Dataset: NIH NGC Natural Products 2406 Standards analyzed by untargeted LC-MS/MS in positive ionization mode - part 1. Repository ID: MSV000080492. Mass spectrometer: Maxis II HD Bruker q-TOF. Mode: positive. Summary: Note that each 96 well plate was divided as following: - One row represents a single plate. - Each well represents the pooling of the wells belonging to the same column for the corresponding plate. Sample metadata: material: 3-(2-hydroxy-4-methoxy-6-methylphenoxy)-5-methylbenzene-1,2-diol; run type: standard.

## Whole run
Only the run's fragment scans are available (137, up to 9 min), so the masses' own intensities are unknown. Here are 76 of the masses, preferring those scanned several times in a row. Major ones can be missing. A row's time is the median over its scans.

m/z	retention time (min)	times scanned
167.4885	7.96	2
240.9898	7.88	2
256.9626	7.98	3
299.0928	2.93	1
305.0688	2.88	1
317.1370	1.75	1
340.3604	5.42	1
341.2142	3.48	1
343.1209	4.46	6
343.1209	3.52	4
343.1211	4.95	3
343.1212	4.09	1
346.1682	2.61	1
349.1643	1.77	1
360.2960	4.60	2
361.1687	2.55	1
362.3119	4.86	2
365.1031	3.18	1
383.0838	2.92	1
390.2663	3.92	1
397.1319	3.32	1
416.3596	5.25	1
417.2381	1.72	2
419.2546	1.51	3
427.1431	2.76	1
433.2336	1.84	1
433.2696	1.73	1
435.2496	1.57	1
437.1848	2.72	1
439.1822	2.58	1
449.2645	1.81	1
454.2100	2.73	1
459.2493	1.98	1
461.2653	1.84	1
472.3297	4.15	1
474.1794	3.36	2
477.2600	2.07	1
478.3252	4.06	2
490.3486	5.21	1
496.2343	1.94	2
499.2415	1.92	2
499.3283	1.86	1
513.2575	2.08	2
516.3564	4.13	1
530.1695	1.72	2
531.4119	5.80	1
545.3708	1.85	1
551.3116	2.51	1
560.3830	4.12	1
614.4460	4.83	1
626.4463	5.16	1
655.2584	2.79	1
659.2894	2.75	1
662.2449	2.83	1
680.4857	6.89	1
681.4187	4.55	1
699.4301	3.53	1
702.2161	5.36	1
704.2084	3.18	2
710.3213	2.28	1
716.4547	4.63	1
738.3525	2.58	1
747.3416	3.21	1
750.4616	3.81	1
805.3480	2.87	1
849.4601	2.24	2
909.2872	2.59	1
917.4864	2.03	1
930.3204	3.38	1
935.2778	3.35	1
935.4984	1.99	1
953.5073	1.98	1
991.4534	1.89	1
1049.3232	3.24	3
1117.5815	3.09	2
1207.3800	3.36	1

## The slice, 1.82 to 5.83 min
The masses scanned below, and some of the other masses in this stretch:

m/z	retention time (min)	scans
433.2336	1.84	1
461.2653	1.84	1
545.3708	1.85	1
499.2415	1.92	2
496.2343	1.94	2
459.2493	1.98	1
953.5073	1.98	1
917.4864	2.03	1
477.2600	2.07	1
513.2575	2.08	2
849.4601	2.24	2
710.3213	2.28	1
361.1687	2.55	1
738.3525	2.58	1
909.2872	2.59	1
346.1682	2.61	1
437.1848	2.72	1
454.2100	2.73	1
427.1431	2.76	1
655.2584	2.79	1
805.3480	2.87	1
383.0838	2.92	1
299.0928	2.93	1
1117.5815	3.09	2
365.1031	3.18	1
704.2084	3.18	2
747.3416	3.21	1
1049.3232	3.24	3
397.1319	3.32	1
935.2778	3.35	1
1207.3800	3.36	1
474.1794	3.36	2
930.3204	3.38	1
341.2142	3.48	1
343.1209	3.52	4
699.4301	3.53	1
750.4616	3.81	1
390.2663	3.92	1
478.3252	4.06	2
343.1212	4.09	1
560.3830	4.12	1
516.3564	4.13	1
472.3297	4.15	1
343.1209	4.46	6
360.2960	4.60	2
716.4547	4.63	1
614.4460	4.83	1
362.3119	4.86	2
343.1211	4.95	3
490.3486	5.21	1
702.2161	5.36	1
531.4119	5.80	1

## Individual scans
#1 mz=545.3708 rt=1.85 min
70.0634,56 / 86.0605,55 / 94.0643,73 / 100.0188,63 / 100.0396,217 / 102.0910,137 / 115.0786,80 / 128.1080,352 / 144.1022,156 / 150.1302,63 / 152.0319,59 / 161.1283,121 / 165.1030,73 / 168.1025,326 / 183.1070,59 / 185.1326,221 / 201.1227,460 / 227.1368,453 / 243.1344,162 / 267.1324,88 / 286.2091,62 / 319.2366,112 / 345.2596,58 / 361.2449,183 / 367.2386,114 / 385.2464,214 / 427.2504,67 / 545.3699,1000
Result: Best ion formula, uncertain: C25H49N6O7+. Estimated probability 0.56.
Annotated peaks: 70.0634 C4H8N+; 86.0605 C4H8NO+; 94.0643 C6H8N+; 100.0396 C4H6NO2+; 102.0910 C5H12NO+; 128.1080 C7H14NO+; 144.1022 C7H14NO2+; 161.1283 C7H17N2O2+; 165.1030 C9H13N2O+; 168.1025 C9H14NO2+; 183.1070 C4H15N4O4+; 185.1326 C14H17+; 201.1227 C9H17N2O3+; 361.2449 C16H33N4O5+; 367.2386 C23H31N2O2+; 427.2504 C20H35N4O6+; 545.3699 precursor
Chance of each structure for C25H48N6O7 [M+H]+: 0.40 CC(=O)N(O)CCCCCNC(=O)CCC(=O)N(O)CCCCCNC(=O)CCC(=O)NCCCCCN; 0.04 CC(=O)N(O)CCCCCNC(=O)CCC(=O)NCCCCCNC(=O)CCC(=O)N(O)CCCCCN; 0.56 not listed

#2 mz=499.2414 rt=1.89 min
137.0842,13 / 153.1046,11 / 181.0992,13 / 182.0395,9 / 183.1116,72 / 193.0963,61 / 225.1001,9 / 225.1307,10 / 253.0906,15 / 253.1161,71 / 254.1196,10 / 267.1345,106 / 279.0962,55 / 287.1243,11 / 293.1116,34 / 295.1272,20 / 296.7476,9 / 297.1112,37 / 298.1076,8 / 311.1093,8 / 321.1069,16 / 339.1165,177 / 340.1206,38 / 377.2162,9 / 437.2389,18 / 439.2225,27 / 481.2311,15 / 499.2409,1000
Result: [M+Na]+ of C20H36N4O9; best candidate, uncertain: arthrobactin, CC(=O)N(O)CCCCCNC(=O)CC(O)(CC(=O)NCCCCCN(O)C(C)=O)C(=O)O. Estimated probability 0.65. Class: Fatty Acyls.
Annotated peaks: 182.0395 C3H8N3O6+; 298.1076 C17H16NO4+; 437.2389 C19H34N4NaO6+ loss of CH2O3; 439.2225 C20H31N4O7+; 481.2311 C20H34N4NaO8+ loss of H2O; 499.2409 precursor
Chance of each structure for C20H36N4O9 [M+Na]+: 0.65 arthrobactin, CC(=O)N(O)CCCCCNC(=O)CC(O)(CC(=O)NCCCCCN(O)C(C)=O)C(=O)O; 0.04 CC(=O)C(O)NCCCCNC(=O)CC(O)(CC(=O)NCCCCNC(O)C(C)=O)C(=O)O; 0.31 not listed

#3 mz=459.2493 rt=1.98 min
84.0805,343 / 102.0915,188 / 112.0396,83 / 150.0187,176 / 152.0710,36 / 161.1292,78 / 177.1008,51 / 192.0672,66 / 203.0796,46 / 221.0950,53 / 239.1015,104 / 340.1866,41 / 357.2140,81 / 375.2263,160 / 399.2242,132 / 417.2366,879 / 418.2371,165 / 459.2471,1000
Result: C20H35N4O8+; most likely C20H34N4O8 as [M+H]+. No structure assigned. Estimated probability 0.87. Class: Fatty Acyls.
Annotated peaks: 84.0805 C5H10N+; 102.0915 C5H12NO+; 112.0396 C5H6NO2+; 150.0187 C7H4NO3+; 152.0710 C8H10NO2+; 161.1292 C7H17N2O2+; 177.1008 C10H13N2O+; 192.0672 C10H10NO3+; 221.0950 C16H13O+; 340.1866 C16H26N3O5+; 357.2140 C16H29N4O5+; 375.2263 C16H31N4O6+ loss of C4H4O2; 399.2242 C18H31N4O6+ loss of C2H4O2; 417.2366 C18H33N4O7+ loss of C2H2O; 459.2471 precursor
Chance of each structure: 0.18 arthrobactin, CC(=O)N(O)CCCCCNC(=O)CC(O)(CC(=O)NCCCCCN(O)C(C)=O)C(=O)O as [M+H-H2O]+; 0.15 CC(=O)N(O)CCCCCNC(=O)CC1(O)CC(=O)N(CCCCCN(O)C(C)=O)C1=O as [M+H]+; 0.08 CC(=O)N(O)CCCCCNC(=O)C=C(CC(=O)NCCCCCN(O)C(C)=O)C(=O)O as [M+H]+ (in silico); 0.59 not listed

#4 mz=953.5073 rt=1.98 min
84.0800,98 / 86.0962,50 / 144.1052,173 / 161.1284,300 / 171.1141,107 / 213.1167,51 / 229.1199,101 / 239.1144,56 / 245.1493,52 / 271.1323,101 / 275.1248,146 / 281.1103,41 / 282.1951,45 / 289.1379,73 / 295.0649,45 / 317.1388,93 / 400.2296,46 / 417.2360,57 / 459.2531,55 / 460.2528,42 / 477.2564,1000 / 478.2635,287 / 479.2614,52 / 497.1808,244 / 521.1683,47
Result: Appears at about the same time as scan 2, and the two masses fit one molecule, C20H36N4O9, as [M+Na]+ there and [2M+H]+ here. That would make the ion C40H73N8O18+.
Annotated peaks: 84.0800 C5H10N+; 86.0962 C5H12N+; 161.1284 C7H17N2O2+; 171.1141 C8H15N2O2+

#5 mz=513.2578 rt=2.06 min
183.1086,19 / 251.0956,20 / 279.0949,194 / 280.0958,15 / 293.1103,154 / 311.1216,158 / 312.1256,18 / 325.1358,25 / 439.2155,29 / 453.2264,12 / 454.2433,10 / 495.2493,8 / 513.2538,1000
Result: C21H38N4NaO9+; most likely C21H38N4O9 as [M+Na]+. No structure assigned. Estimated probability 0.94. Class: Fatty Acyls.
Chance of each structure for C21H38N4O9 [M+Na]+: 0.18 COC(=O)C(O)(CC(=O)NCCCCCN(O)C(C)=O)CC(=O)NCCCCCN(O)C(C)=O (in silico); 0.82 not listed

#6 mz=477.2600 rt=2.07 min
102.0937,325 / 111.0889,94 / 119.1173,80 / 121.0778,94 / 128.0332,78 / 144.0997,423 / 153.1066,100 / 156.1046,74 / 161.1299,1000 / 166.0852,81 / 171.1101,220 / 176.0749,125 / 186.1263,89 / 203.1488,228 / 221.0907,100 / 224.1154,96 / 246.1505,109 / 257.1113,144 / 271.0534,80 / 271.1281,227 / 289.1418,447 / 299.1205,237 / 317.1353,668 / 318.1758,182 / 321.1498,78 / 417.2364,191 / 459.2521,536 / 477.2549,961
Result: [M+H]+ of C20H36N4O9, probably arthrobactin, CC(=O)N(O)CCCCCNC(=O)CC(O)(CC(=O)NCCCCCN(O)C(C)=O)C(=O)O. Estimated probability 0.81.
Annotated peaks: 119.1173 C5H15N2O+; 121.0778 C7H9N2+; 128.0332 C5H6NO3+; 161.1299 C7H17N2O2+; 166.0852 C9H12NO2+; 186.1263 C13H16N+; 203.1488 C8H19N4O2+; 246.1505 C15H20NO2+; 271.0534 C5H11N4O9+; 417.2364 C18H33N4O7+ loss of C2H4O2; 477.2549 precursor
Chance of each structure for C20H36N4O9 [M+H]+: 0.81 arthrobactin, CC(=O)N(O)CCCCCNC(=O)CC(O)(CC(=O)NCCCCCN(O)C(C)=O)C(=O)O; 0.19 not listed

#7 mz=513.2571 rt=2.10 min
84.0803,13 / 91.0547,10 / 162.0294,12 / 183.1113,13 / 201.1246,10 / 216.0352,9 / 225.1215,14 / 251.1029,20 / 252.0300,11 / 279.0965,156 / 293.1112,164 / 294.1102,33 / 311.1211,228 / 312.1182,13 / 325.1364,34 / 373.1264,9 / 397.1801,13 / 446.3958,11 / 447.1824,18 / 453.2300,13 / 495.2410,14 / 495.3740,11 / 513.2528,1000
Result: C21H38N4NaO9+; most likely C21H38N4O9 as [M+Na]+. No structure assigned. Estimated probability 0.91. Class: Fatty Acyls.
Annotated peaks: 84.0803 C5H10N+; 91.0547 C7H7+; 216.0352 C4H10NO9+; 453.2300 C19H34N4NaO7+ loss of C2H4O2; 495.2410 C21H36N4NaO8+ loss of H2O; 513.2528 precursor
Chance of each structure for C21H38N4O9 [M+Na]+: 0.18 COC(=O)C(O)(CC(=O)NCCCCCN(O)C(C)=O)CC(=O)NCCCCCN(O)C(C)=O (in silico); 0.82 not listed

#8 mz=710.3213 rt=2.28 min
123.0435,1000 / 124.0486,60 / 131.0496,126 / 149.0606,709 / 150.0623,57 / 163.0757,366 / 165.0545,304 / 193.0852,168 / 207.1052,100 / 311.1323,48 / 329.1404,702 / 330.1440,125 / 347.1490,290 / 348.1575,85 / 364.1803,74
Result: C38H48NO12+; most likely C38H44O12 as [M+NH4]+. No structure assigned. Estimated probability 0.71.
Annotated peaks: 123.0435 C7H7O2+; 131.0496 C9H7O+; 149.0606 C9H9O2+; 163.0757 C10H11O2+; 165.0545 C9H9O3+; 193.0852 C11H13O3+; 311.1323 C12H23O9+; 347.1490 C19H23O6+; 348.1575 C22H22NO3+

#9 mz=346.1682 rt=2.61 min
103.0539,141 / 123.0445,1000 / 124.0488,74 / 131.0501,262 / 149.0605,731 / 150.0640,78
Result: Best ion formula, uncertain: C19H24NO5+. Estimated probability 0.63.
Annotated peaks: 103.0539 C8H7+; 123.0445 C7H7O2+; 131.0501 C9H7O+; 149.0605 C9H9O2+

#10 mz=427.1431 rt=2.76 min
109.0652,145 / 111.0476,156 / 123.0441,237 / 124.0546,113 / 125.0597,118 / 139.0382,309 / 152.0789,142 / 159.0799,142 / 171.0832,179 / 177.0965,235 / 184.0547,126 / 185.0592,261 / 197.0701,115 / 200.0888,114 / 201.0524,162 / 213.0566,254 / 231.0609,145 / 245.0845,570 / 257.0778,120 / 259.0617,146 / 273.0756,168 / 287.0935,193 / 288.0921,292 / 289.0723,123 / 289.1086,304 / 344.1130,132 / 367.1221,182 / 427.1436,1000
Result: Best ion formula, uncertain: C23H23O8+. A better scan would help confirm this.

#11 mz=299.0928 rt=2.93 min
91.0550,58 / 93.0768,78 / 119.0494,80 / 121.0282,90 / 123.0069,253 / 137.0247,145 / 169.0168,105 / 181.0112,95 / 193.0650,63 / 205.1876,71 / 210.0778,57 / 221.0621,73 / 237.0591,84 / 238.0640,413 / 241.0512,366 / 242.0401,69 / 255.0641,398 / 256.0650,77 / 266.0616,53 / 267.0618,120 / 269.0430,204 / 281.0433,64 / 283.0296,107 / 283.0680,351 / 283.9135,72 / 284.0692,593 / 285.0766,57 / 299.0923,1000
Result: Best ion formula, uncertain: C17H15O5+. Estimated probability 0.80.
Annotated peaks: 91.0550 C7H7+; 119.0494 C8H7O+; 121.0282 C7H5O2+; 137.0247 C7H5O3+; 181.0112 C8H5O5+; 193.0650 C14H9O+; 221.0621 C15H9O2+ loss of C2H6O3; 241.0512 C14H9O4+ loss of C3H6O; 255.0641 C15H11O4+ loss of C2H4O; 269.0430 C15H9O5+ loss of C2H6; 285.0766 C16H13O5+ loss of CH2; 299.0923 precursor

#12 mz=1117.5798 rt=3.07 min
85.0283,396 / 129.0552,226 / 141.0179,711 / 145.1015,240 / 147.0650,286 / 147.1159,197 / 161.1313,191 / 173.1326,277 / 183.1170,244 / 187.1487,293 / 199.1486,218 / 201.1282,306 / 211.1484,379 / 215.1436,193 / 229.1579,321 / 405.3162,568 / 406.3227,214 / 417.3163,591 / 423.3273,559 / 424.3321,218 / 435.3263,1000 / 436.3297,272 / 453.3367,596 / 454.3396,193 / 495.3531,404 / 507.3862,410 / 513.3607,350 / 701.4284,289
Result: C55H89O23+; most likely C55H88O23 as [M+H]+. No structure assigned. Estimated probability 0.82.
Annotated peaks: 85.0283 C4H5O2+; 129.0552 C6H9O3+; 141.0179 C6H5O4+; 145.1015 C11H13+; 147.0650 C6H11O4+; 147.1159 C11H15+; 161.1313 C12H17+; 173.1326 C13H17+; 183.1170 C14H15+; 187.1487 C14H19+; 199.1486 C15H19+; 201.1282 C14H17O+; 211.1484 C16H19+; 215.1436 C15H19O+; 229.1579 C16H21O+; 405.3162 C29H41O+; 435.3263 C30H43O2+; 453.3367 C30H45O3+; 495.3531 C25H51O9+
Chance of each structure for C55H88O23 [M+H]+: 0.48 CC=C(C)C(=O)OC1C(OC(C)=O)C2(CO)C(O)CC3(C)C(=CCC4C5(C)CCC(OC6OC(CO)C(OC7OC(CO)C(O)C(O)C7O)C(O)C6OC6OC(CO)C(O)C(O)C6O)C(C)(CO)C5CCC43C)C2CC1(C)C; 0.04 CC(C)C(=O)OC1C(OC(=O)C(C)C)C2(CO)C(CC1(C)C)C1=CCC3C4(C)CCC(OC5OC(C(=O)O)C(O)C(OC6OC(CO)C(O)C6O)C5OC5OC(CO)C(O)C(O)C5O)C(C)(C)C4CCC3(C)C1(C)C(O)C2O; 0.03 CC=C(C)C(=O)OC1C(O)C2(COC(C)=O)C(O)CC3(C)C(=CCC4C5(C)CCC(OC6OC(CO)C(OC7OC(CO)C(O)C(O)C7O)C(O)C6OC6OC(CO)C(O)C(O)C6O)C(C)(CO)C5CCC43C)C2CC1(C)C (in silico); 0.45 not listed

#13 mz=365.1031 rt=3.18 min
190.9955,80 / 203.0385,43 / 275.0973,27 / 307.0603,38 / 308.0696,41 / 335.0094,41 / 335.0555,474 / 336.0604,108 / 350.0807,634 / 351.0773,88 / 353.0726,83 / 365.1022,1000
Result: C19H18NaO6+; most likely C19H18O6 as [M+Na]+. No structure assigned.

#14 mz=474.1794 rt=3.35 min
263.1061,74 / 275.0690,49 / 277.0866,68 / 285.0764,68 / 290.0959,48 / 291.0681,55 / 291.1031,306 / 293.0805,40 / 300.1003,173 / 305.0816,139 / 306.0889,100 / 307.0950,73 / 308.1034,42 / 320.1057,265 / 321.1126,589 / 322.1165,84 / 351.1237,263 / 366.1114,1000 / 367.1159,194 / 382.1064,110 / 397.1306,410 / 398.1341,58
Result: [M+NH4]+ of C24H24O9; best candidate, uncertain: steganacin, COc1cc2c(c(OC)c1OC)-c1cc3c(cc1C(OC(C)=O)C1COC(=O)C1C2)OCO3. Estimated probability 0.67. Class: Lignan lactones.
Annotated peaks: 263.1061 C18H15O2+; 277.0866 C18H13O3+; 285.0764 C16H13O5+; 291.0681 C11H15O9+; 291.1031 C19H15O3+; 293.0805 C18H13O4+; 307.0950 C19H15O4+; 321.1126 C20H17O4+; 351.1237 C21H19O5+; 397.1306 C22H21O7+ loss of C2H7NO2
Chance of each structure for C24H24O9 [M+NH4]+: 0.67 steganacin, COc1cc2c(c(OC)c1OC)-c1cc3c(cc1C(OC(C)=O)C1COC(=O)C1C2)OCO3; 0.33 not listed

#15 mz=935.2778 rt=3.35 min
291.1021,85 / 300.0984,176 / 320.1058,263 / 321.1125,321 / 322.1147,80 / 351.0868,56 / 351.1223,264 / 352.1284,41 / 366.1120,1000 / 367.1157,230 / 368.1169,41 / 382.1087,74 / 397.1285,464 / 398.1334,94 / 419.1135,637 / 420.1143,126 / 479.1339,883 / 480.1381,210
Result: Comes out with scan 14, and the two masses fit one molecule, C24H24O9, as [M+NH4]+ there and [2M+Na]+ here. [2M+Na]+ of C24H24O9; best candidate, uncertain: steganacin, COc1cc2c(c(OC)c1OC)-c1cc3c(cc1C(OC(C)=O)C1COC(=O)C1C2)OCO3. Estimated probability 0.64. Class: Lignan lactones. This ion alone may not settle the call.

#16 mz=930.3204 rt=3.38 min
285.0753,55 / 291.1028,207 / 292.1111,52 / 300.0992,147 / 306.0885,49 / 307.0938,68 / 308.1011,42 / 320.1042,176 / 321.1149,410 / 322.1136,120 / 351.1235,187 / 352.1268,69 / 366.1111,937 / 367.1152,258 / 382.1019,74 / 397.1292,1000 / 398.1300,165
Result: Elutes with scan 14, and together they fit one molecule, C24H24O9, as [M+NH4]+ there and [2M+NH4]+ here. [2M+NH4]+ of C24H24O9; best candidate, uncertain: steganacin, COc1cc2c(c(OC)c1OC)-c1cc3c(cc1C(OC(C)=O)C1COC(=O)C1C2)OCO3. Estimated probability 0.63. Class: Lignan lactones. This ion alone may not settle the call.
Annotated peaks: 285.0753 C16H13O5+; 291.1028 C19H15O3+; 292.1111 C22H14N+; 307.0938 C19H15O4+; 308.1011 C11H18NO9+; 322.1136 C12H20NO9+; 351.1235 C21H19O5+; 366.1111 C24H16NO3+; 382.1019 C13H20NO12+; 397.1292 C22H21O7+

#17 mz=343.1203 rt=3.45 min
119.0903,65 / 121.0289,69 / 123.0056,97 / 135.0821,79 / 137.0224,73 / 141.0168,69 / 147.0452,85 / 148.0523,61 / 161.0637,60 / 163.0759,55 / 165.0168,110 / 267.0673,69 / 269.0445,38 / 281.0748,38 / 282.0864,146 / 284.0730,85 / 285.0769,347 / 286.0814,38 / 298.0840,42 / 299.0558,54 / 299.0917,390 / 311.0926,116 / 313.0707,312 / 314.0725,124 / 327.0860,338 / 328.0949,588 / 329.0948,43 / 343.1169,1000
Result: [M+H]+ of C19H18O6; best candidate, uncertain: zapotin, COc1cccc(OC)c1-c1cc(=O)c2c(OC)c(OC)ccc2o1. Estimated probability 0.64. Class: Flavonoids.
Annotated peaks: 121.0289 C7H5O2+; 135.0821 C9H11O+; 137.0224 C7H5O3+; 141.0168 C6H5O4+; 147.0452 C9H7O2+; 163.0759 C10H11O2+; 165.0168 C8H5O4+; 267.0673 C16H11O4+ loss of C3H8O2; 269.0445 C15H9O5+ loss of C4H10O; 285.0769 C16H13O5+ loss of C3H6O; 299.0558 C16H11O6+ loss of C3H8; 299.0917 C17H15O5+ loss of C2H4O; 311.0926 C18H15O5+ loss of CH4O; 313.0707 C17H13O6+ loss of C2H6; 327.0860 C18H15O6+ loss of CH4; 343.1169 precursor
Chance of each structure for C19H18O6 [M+H]+: 0.64 zapotin, COc1cccc(OC)c1-c1cc(=O)c2c(OC)c(OC)ccc2o1; 0.04 2-(2,6-dimethoxyphenyl)-7,8-dimethoxy-4H-chromen-4-one, COc1cccc(OC)c1-c1cc(=O)c2ccc(OC)c(OC)c2o1; 0.03 2-(2,3-dimethoxyphenyl)-7,8-dimethoxychromen-4-one, COc1cccc(-c2cc(=O)c3ccc(OC)c(OC)c3o2)c1OC; 0.29 not listed

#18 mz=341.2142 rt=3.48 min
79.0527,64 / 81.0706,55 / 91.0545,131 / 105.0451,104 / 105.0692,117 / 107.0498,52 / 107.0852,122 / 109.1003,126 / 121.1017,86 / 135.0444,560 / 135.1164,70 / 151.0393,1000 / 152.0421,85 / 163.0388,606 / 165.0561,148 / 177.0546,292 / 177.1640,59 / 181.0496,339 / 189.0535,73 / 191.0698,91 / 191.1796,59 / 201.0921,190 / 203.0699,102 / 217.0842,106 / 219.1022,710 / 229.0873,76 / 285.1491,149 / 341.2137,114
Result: Best ion formula, uncertain: C22H29O3+. Estimated probability 0.80.
Annotated peaks: 79.0527 C6H7+; 81.0706 C6H9+; 91.0545 C7H7+; 105.0692 C8H9+; 107.0498 C7H7O+; 107.0852 C8H11+; 109.1003 C8H13+; 121.1017 C9H13+; 135.0444 C8H7O2+; 135.1164 C10H15+; 151.0393 C8H7O3+; 163.0388 C9H7O3+; 165.0561 C9H9O3+; 177.0546 C10H9O3+; 177.1640 C13H21+; 189.0535 C11H9O3+; 191.0698 C11H11O3+; 191.1796 C14H23+; 201.0921 C13H13O2+; 203.0699 C12H11O3+; 217.0842 C13H13O3+; 219.1022 C13H15O3+; 229.0873 C14H13O3+; 285.1491 C18H21O3+ loss of C4H8; 341.2137 precursor

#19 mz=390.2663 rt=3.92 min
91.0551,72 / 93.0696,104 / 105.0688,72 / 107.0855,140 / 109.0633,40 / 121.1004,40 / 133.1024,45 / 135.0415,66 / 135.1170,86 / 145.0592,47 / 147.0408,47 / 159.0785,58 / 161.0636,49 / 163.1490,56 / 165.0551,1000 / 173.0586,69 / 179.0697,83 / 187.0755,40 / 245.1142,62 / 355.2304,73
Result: C23H36NO4+; most likely C23H32O4 as [M+NH4]+. No structure assigned. Estimated probability 0.97.
Annotated peaks: 91.0551 C7H7+; 93.0696 C7H9+; 105.0688 C8H9+; 107.0855 C8H11+; 109.0633 C7H9O+; 121.1004 C9H13+; 133.1024 C10H13+; 135.1170 C10H15+; 163.1490 C12H19+; 165.0551 C9H9O3+; 173.0586 C11H9O2+; 179.0697 C10H11O3+; 187.0755 C12H11O2+; 355.2304 C23H31O3+ loss of H2O + NH3

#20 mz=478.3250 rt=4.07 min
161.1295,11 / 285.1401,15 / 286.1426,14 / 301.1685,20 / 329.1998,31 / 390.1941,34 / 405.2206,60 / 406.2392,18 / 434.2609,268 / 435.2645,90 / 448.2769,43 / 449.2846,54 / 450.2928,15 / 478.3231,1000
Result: [M+H]+ of C33H39N3; best candidate, uncertain: CCN=C1C=CC(=C(c2ccc(N(CC)CC)cc2)c2ccc(N(CC)CC)cc2)c2ccccc21. Estimated probability 0.50. Class: Benzene and substituted derivatives.
Annotated peaks: 285.1401 C20H17N2+; 301.1685 C21H21N2+; 329.1998 C23H25N2+; 434.2609 C30H32N3+ loss of C3H8; 448.2769 C31H34N3+ loss of C2H6; 450.2928 C31H36N3+ loss of C2H4; 478.3231 precursor
Chance of each structure: 0.50 CCN=C1C=CC(=C(c2ccc(N(CC)CC)cc2)c2ccc(N(CC)CC)cc2)c2ccccc21 as [M+H]+; 0.08 cascade blue, CCNc1cc(C(=C2C=CC(=[N+](CC)CC)C=C2)c2ccc(N(CC)CC)cc2)cc2ccccc12 as [M]+; 0.06 CCN=C1C=C(c2ccc(N(CC)CC)cc2)C(=Cc2ccc(N(CC)CC)cc2)c2ccccc21 as [M+H]+; 0.36 not listed

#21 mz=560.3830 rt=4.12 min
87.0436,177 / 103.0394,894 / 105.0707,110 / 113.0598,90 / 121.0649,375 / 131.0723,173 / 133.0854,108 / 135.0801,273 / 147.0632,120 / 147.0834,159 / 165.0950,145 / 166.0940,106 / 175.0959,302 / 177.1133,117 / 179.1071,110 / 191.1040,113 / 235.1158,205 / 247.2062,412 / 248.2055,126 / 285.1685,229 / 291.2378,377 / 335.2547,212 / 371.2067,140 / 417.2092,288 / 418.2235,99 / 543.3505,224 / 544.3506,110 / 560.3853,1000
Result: Composition C29H54NO9+; not identified further. Estimated probability 0.97.
Annotated peaks: 87.0436 C4H7O2+; 103.0394 C4H7O3+; 105.0707 C8H9+; 113.0598 C6H9O2+; 121.0649 C8H9O+; 133.0854 C6H13O3+; 135.0801 C9H11O+; 175.0959 C8H15O4+; 177.1133 C8H17O4+; 179.1071 C11H15O2+; 235.1158 C10H19O6+; 247.2062 C17H27O+; 285.1685 C15H25O5+; 335.2547 C21H35O3+; 371.2067 C19H31O7+; 417.2092 C20H33O9+; 543.3505 C29H51O9+ loss of NH3; 544.3506 C28H50NO9+ loss of CH4; 560.3853 precursor

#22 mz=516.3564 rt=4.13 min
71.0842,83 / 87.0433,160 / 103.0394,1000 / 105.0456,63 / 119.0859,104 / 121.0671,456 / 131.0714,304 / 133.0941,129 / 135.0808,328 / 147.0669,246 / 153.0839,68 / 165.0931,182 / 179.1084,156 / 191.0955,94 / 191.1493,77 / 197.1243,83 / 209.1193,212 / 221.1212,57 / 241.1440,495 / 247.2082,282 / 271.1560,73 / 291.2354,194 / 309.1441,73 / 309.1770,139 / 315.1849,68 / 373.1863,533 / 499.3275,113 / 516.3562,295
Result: Composition C27H50NO8+; not identified further. Estimated probability 0.99.
Annotated peaks: 71.0842 C5H11+; 87.0433 C4H7O2+; 103.0394 C4H7O3+; 119.0859 C9H11+; 131.0714 C6H11O3+; 135.0808 C9H11O+; 147.0669 C6H11O4+; 179.1084 C11H15O2+; 241.1440 C13H21O4+; 247.2082 C17H27O+; 271.1560 C14H23O5+; 373.1863 C18H29O8+; 499.3275 C27H47O8+ loss of NH3; 516.3562 precursor

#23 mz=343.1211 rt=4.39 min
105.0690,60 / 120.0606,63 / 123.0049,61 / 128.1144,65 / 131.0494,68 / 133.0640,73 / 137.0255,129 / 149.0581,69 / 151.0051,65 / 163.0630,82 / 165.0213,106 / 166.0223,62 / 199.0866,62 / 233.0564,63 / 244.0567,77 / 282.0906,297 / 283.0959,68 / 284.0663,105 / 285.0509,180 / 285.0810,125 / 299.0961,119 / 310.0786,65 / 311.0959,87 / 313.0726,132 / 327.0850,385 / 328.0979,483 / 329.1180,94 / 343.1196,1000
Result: Composition C19H19O6+; not identified further. A better scan would help confirm this.

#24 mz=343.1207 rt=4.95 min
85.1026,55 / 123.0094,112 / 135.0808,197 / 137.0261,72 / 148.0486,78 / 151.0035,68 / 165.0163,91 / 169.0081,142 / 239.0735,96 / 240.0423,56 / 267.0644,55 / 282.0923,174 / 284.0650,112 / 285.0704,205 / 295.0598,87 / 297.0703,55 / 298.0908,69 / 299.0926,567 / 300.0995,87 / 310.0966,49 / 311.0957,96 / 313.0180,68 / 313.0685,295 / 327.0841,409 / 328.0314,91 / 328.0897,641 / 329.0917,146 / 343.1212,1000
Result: C19H19O6+; most likely C19H18O6 as [M+H]+. No structure assigned.

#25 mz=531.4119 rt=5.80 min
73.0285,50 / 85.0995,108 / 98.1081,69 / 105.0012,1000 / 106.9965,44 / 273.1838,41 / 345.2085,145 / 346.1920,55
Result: C30H59O5S+; most likely C30H58O5S as [M+H]+. No structure assigned. Estimated probability 0.95. Class: Carboxylic acids and derivatives.
Annotated peaks: 73.0285 C3H5O2+; 85.0995 C6H13+; 105.0012 C3H5O2S+; 273.1838 C18H25O2+; 345.2085 C18H33O4S+

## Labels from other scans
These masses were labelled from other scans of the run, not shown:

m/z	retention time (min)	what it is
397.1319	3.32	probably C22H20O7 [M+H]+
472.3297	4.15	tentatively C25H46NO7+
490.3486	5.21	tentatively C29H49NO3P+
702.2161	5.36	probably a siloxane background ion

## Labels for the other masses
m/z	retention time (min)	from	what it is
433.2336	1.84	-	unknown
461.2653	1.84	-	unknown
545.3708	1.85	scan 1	tentatively C25H49N6O7+
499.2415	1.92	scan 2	tentatively arthrobactin, C20H36N4O9 [M+Na]+
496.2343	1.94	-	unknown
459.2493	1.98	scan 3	probably C20H34N4O8 [M+H]+
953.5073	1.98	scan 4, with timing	probably [2M+H]+ of the molecule that gives 499.2415 (tentatively arthrobactin)
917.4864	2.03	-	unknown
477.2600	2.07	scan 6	likely arthrobactin, C20H36N4O9 [M+H]+
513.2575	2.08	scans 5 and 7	probably C21H38N4O9 [M+Na]+
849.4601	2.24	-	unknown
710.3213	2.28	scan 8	probably C38H44O12 [M+NH4]+
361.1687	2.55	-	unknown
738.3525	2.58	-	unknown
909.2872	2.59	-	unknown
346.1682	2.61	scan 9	tentatively C19H24NO5+
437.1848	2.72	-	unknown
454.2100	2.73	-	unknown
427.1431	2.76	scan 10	tentatively C23H23O8+
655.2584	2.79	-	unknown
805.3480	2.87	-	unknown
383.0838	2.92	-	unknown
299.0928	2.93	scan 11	tentatively C17H15O5+
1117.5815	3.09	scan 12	probably C55H88O23 [M+H]+
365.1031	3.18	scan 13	probably C19H18O6 [M+Na]+
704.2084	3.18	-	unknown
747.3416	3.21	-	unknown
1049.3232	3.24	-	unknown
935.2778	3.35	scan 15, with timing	probably [2M+Na]+ of the molecule that gives 474.1794 (tentatively steganacin)
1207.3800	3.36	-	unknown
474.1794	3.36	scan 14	tentatively steganacin, C24H24O9 [M+NH4]+
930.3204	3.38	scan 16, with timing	probably [2M+NH4]+ of the molecule that gives 474.1794 (tentatively steganacin)
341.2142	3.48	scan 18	tentatively C22H29O3+
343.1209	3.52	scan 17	tentatively zapotin, C19H18O6 [M+H]+
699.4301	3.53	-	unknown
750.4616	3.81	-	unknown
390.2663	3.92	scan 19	probably C23H32O4 [M+NH4]+
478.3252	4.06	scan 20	tentatively CCN=C1C=CC(=C(c2ccc(N(CC)CC)cc2)c2ccc(N(CC)CC)cc2)c2ccccc21, C33H39N3 [M+H]+, usually a lab contaminant
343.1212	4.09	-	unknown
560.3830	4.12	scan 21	C29H54NO9+
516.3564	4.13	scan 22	C27H50NO8+
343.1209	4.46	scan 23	probably C19H19O6+
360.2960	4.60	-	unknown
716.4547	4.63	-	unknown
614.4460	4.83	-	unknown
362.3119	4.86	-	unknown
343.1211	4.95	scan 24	probably C19H18O6 [M+H]+
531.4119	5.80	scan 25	probably C30H58O5S [M+H]+

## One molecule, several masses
- At 1.92 min, 2 masses probably come from one molecule, tentatively arthrobactin (C20H36N4O9): 499.2415 [M+Na]+ and 953.5073 [2M+H]+.
- At 3.36 min, 3 masses probably come from one molecule, tentatively steganacin (C24H24O9): 474.1794 [M+NH4]+, 935.2778 [2M+Na]+ and 930.3204 [2M+NH4]+.